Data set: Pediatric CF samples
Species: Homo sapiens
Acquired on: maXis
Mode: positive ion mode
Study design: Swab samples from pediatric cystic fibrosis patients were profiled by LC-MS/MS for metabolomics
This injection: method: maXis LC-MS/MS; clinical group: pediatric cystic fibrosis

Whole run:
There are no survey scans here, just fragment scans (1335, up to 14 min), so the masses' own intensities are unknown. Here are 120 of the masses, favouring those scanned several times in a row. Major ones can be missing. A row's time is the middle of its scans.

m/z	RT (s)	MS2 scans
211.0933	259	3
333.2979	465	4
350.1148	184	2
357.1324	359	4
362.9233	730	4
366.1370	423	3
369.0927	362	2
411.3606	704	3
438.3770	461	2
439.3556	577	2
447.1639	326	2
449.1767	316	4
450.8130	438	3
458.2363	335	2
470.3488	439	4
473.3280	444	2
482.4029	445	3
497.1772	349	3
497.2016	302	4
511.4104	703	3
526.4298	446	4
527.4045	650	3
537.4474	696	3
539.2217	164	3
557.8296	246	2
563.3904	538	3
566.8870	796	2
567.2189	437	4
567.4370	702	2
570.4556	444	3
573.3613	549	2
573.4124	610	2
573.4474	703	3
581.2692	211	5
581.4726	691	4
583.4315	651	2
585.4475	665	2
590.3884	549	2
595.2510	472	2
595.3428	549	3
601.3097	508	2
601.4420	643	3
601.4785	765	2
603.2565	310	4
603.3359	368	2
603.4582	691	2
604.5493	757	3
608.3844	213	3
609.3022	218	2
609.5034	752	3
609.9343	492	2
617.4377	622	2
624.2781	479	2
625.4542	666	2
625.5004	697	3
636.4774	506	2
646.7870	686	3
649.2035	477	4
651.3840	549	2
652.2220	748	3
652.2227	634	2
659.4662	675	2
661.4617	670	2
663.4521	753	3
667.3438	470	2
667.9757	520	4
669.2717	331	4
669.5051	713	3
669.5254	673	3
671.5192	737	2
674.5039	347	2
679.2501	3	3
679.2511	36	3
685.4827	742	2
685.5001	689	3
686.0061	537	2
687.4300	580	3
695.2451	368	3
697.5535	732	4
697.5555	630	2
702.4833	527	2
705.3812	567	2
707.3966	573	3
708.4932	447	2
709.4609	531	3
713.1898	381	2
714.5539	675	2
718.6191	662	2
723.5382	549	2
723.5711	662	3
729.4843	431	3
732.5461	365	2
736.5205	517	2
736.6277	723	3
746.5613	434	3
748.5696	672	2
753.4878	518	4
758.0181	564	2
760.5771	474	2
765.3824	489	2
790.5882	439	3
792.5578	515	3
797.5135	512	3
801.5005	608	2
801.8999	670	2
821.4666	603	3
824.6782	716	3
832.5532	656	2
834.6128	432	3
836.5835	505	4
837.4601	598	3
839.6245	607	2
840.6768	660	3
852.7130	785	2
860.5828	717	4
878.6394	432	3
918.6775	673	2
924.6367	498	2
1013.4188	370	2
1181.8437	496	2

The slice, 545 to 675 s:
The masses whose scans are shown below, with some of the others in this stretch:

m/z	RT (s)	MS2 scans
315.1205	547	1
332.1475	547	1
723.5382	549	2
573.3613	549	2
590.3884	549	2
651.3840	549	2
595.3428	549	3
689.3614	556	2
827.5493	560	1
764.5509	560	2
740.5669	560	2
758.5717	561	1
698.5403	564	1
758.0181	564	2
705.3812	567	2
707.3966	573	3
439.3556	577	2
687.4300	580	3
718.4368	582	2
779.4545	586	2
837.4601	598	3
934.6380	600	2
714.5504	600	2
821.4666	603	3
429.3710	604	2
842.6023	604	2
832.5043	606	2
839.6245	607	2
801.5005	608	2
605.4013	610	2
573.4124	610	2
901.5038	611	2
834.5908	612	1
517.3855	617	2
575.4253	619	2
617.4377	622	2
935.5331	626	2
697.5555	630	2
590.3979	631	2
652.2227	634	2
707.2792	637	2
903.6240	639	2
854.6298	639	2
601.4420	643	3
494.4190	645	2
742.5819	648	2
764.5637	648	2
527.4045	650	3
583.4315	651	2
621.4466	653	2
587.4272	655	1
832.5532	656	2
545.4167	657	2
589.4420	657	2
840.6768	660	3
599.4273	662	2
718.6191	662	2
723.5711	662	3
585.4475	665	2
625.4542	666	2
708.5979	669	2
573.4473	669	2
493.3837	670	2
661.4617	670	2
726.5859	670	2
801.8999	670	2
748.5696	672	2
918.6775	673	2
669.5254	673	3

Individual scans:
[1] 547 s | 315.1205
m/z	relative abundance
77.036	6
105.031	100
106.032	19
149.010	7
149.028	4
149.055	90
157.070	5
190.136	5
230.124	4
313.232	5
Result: Ion formula C18H19O5+; adduct and structure open. A better scan would help confirm this. Much of the strong signal is not assigned to this ion.

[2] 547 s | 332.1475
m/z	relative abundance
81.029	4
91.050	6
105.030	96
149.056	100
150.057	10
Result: Ion formula C18H22NO5+; adduct and structure open. A better scan would help confirm this. Much of the strong signal is not assigned to this ion.

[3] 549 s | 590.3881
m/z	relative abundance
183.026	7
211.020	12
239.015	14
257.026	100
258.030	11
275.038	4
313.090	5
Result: Tentative composition C30H56NO10+.

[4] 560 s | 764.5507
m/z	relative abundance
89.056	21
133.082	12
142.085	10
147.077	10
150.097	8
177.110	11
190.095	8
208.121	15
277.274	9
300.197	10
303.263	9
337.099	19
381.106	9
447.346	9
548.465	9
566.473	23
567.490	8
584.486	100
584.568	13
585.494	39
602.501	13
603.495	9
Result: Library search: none. No confident formula. Precursor loses C6H10O5 to 602.501, C6H12O6 to 584.486.

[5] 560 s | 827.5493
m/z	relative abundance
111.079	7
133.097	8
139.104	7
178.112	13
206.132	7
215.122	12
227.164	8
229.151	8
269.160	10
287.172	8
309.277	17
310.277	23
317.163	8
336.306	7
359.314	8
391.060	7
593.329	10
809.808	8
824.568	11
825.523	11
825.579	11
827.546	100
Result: Tentative composition C42H81N2NaO10P+. This ion alone may not settle the call. Estimated probability 0.53.
Peaks: 133.097: C5H13N2O2+ | 229.151: C9H22N2NaO3+ | 269.160: C11H25O7+ | 309.277: C20H37O2+ | 359.314: C21H43O4+ | 827.546: precursor

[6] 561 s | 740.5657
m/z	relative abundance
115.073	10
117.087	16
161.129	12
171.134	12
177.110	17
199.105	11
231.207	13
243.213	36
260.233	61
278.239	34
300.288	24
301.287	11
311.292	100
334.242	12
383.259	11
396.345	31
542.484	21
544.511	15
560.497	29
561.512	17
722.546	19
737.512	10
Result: A weak lead: HexCer 36:3;O3, C42H77NO9, [M+H]+. Estimated probability 0.57.
Peaks: 300.288: C18H38NO2+ | 301.287: C22H37+ | 311.292: C20H39O2+ | 383.259: C28H33N+• | 396.345: C24H46NO3+ | 542.484: C40H62+• | 561.512: C36H67NO3+•

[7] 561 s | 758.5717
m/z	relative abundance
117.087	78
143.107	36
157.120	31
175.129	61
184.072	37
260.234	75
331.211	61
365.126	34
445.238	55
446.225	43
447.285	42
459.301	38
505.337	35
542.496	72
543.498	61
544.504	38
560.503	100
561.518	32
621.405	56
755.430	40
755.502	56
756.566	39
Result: Ion formula C42H81NO8P+; adduct and structure open. A better scan would help confirm this.

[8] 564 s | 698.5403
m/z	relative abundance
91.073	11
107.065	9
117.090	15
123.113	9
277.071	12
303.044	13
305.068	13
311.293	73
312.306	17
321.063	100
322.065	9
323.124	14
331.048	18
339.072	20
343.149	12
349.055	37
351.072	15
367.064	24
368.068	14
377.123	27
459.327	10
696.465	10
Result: Tentative composition C36H76NO11+.

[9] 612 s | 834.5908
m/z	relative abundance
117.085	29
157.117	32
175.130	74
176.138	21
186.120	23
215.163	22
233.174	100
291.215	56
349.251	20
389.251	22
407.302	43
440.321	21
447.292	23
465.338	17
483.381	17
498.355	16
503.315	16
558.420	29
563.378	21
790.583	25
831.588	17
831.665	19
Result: Tentative composition C44H84NO13+.

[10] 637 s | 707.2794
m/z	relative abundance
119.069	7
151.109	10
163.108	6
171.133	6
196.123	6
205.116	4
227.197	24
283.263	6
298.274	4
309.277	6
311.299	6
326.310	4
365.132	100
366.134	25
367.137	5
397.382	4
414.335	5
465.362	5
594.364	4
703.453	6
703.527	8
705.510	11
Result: Tentative composition C40H44NaO10+. Estimated probability 0.57.
Peaks: 151.109: C8H16NaO+ | 163.108: C9H16NaO+ | 365.132: C29H17+

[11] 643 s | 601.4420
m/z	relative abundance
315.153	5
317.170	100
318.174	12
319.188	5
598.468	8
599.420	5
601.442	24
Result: Tentative composition C37H61O6+. A better scan would help confirm this. Much of the strong signal is not assigned to this ion.

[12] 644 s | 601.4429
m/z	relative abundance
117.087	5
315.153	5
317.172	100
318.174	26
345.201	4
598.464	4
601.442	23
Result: Tentative composition C37H61O6+. A better scan would help confirm this.

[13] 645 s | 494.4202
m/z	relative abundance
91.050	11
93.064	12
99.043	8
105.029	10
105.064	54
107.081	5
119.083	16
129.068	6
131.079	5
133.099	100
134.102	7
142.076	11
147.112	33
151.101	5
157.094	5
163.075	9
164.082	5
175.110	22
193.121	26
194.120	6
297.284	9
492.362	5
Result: Tentative composition C30H56NO4+. A better scan would help confirm this. Much of the strong signal is not assigned to this ion.

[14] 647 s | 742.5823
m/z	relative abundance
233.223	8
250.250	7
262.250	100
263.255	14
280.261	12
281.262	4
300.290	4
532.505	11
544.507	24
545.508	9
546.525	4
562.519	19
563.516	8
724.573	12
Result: Ion formula C42H80NO9+; adduct and structure open. A better scan would help confirm this. Much of the strong signal is not assigned to this ion.

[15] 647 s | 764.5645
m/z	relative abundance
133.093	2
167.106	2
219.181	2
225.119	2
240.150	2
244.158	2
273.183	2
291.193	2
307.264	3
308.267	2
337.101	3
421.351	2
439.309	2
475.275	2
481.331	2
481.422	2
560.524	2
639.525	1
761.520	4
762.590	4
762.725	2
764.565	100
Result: Tentative composition C42H79NNaO9+. This ion alone may not settle the call.

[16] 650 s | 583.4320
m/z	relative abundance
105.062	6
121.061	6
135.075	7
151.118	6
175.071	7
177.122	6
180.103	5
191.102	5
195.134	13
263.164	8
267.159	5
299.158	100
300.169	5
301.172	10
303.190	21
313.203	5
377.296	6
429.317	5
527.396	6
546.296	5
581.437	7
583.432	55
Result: Tentative composition C37H59O5+. A better scan would help confirm this. Much of the strong signal is not assigned to this ion.

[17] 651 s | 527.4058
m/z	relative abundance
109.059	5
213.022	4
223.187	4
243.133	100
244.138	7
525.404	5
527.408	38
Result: Tentative composition C32H56NaO4+. This ion alone may not settle the call. Much of the strong signal is not assigned to this ion.

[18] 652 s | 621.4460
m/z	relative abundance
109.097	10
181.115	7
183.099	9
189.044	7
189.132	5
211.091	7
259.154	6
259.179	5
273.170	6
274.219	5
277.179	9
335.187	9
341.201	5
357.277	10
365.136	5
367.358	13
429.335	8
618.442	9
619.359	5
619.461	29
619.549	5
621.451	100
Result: Tentative composition C38H62NaO5+. This ion alone may not settle the call.

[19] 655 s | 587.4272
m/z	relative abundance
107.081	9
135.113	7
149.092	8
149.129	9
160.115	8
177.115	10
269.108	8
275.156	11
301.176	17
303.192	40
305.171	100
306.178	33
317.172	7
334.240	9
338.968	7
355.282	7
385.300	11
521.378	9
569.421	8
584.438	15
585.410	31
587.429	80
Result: Tentative composition C34H60NaO6+. Estimated probability 0.63.
Peaks: 301.176: C17H26NaO3+ | 303.192: C17H28NaO3+ | 305.171: C16H26NaO4+ | 317.172: C17H26NaO4+ | 521.378: C29H54NaO6+ loss of C5H6 | 587.429: precursor

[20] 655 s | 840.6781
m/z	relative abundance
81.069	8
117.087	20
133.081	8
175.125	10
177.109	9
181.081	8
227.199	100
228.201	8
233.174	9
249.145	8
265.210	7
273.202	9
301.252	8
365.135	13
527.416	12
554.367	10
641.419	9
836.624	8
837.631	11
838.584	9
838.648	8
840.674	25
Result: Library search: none. No confident formula. Fragments with one fitting formula: 81.069 C6H9+.

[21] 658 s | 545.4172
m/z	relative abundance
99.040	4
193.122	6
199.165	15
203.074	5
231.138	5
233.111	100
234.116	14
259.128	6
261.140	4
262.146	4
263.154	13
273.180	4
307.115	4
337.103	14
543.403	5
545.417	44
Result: Tentative composition C32H58NaO5+. A better scan would help confirm this. Much of the strong signal is not assigned to this ion.

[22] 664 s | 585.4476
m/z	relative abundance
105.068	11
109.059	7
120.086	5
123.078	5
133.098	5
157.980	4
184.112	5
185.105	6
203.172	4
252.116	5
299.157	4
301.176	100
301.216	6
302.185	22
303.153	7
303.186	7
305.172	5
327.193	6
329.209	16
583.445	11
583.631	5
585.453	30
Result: Tentative composition C37H61O5+. A better scan would help confirm this. Much of the strong signal is not assigned to this ion.

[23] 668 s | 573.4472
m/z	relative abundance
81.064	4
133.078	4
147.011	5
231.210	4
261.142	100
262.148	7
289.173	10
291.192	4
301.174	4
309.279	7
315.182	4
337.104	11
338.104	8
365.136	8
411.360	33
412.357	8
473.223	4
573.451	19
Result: Tentative composition C36H61O5+. A better scan would help confirm this. Much of the strong signal is not assigned to this ion.

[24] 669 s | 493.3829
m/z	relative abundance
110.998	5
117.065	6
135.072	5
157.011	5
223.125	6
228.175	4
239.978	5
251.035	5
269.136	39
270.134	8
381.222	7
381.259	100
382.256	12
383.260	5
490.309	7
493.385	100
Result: Ion C28H54NaO5+, likely [M+Na]+ of C28H54O5; structure open. A better scan would help confirm this. Estimated probability 0.82.
Peaks: 157.011: C4H6NaO5+ | 269.136: C12H22NaO5+ | 381.259: C20H38NaO5+ loss of C8H16 | 493.385: precursor

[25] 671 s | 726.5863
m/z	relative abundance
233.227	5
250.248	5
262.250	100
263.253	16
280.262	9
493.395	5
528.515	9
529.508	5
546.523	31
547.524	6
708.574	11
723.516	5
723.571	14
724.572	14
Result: Ion formula C42H80NO8+; adduct and structure open. A better scan would help confirm this. Much of the strong signal is not assigned to this ion.

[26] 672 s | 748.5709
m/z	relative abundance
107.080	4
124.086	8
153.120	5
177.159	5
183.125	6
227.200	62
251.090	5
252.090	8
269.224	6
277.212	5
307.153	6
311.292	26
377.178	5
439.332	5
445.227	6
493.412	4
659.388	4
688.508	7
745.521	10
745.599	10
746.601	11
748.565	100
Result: Tentative composition C42H79NNaO8+. This ion alone may not settle the call. Estimated probability 0.54.
Peaks: 227.200: C14H27O2+ | 251.090: C13H15O5+ | 277.212: C16H30NaO2+ | 307.153: C17H23O5+ | 311.292: C20H39O2+ | 688.508: C39H71NNaO7+ loss of C3H8O | 748.565: precursor

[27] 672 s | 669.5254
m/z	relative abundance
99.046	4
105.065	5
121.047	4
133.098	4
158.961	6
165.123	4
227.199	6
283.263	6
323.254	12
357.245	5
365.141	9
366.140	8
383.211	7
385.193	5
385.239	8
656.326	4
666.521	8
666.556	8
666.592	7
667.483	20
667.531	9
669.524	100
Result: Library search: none. No confident formula. Fragments with one fitting formula: 165.123 C6H17N2O3+, 105.065 C3H9N2O2+.

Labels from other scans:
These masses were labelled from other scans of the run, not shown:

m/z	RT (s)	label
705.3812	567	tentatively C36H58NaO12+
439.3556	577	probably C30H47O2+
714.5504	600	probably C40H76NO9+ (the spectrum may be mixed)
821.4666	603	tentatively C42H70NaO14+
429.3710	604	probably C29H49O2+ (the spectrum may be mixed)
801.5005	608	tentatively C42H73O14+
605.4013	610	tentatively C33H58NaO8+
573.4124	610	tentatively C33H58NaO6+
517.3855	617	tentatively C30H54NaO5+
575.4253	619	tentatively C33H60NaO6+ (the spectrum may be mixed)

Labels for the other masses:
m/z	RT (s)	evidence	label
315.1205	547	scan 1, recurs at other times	probably C18H19O5+ (the spectrum may be mixed) (perhaps background, or a peak's tail)
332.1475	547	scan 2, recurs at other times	probably C18H22NO5+ (the spectrum may be mixed) (perhaps background, or a peak's tail)
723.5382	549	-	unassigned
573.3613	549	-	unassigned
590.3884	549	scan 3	tentatively C30H56NO10+
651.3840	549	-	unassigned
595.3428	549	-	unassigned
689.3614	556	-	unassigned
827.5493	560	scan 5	tentatively C42H81N2NaO10P+
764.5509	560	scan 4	unassigned
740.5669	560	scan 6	tentatively HexCer 36:3;O3, C42H77NO9 [M+H]+
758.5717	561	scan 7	probably C42H81NO8P+
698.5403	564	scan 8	tentatively C36H76NO11+
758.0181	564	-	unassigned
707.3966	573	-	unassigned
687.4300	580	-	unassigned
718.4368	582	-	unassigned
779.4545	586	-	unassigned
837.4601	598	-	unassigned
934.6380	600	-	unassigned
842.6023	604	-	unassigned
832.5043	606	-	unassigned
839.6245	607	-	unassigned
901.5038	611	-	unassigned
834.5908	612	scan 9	tentatively C44H84NO13+
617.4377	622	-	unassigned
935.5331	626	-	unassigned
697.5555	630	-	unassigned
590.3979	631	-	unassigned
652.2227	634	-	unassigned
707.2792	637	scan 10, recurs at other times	tentatively C40H44NaO10+ (perhaps background, or a peak's tail)
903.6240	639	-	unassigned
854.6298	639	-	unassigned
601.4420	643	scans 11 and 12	tentatively C37H61O6+ (the spectrum may be mixed)
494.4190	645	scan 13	tentatively C30H56NO4+ (the spectrum may be mixed)
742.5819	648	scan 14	probably C42H80NO9+ (the spectrum may be mixed)
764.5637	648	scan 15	tentatively C42H79NNaO9+
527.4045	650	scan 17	tentatively C32H56NaO4+ (the spectrum may be mixed)
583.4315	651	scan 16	tentatively C37H59O5+ (the spectrum may be mixed)
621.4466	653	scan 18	tentatively C38H62NaO5+
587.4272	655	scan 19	tentatively C34H60NaO6+
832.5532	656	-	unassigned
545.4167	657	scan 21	tentatively C32H58NaO5+ (the spectrum may be mixed)
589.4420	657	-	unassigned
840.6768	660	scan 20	unassigned
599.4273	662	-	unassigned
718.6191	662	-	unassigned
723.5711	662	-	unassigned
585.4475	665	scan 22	tentatively C37H61O5+ (the spectrum may be mixed)
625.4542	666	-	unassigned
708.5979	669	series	likely an ethoxylated polymer, one of a series 44.026 Da apart in neutral mass
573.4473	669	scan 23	tentatively C36H61O5+ (the spectrum may be mixed)
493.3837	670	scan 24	probably C28H54O5 [M+Na]+
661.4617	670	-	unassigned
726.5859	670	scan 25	probably C42H80NO8+ (the spectrum may be mixed)
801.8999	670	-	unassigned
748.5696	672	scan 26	tentatively C42H79NNaO8+
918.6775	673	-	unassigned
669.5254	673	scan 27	unassigned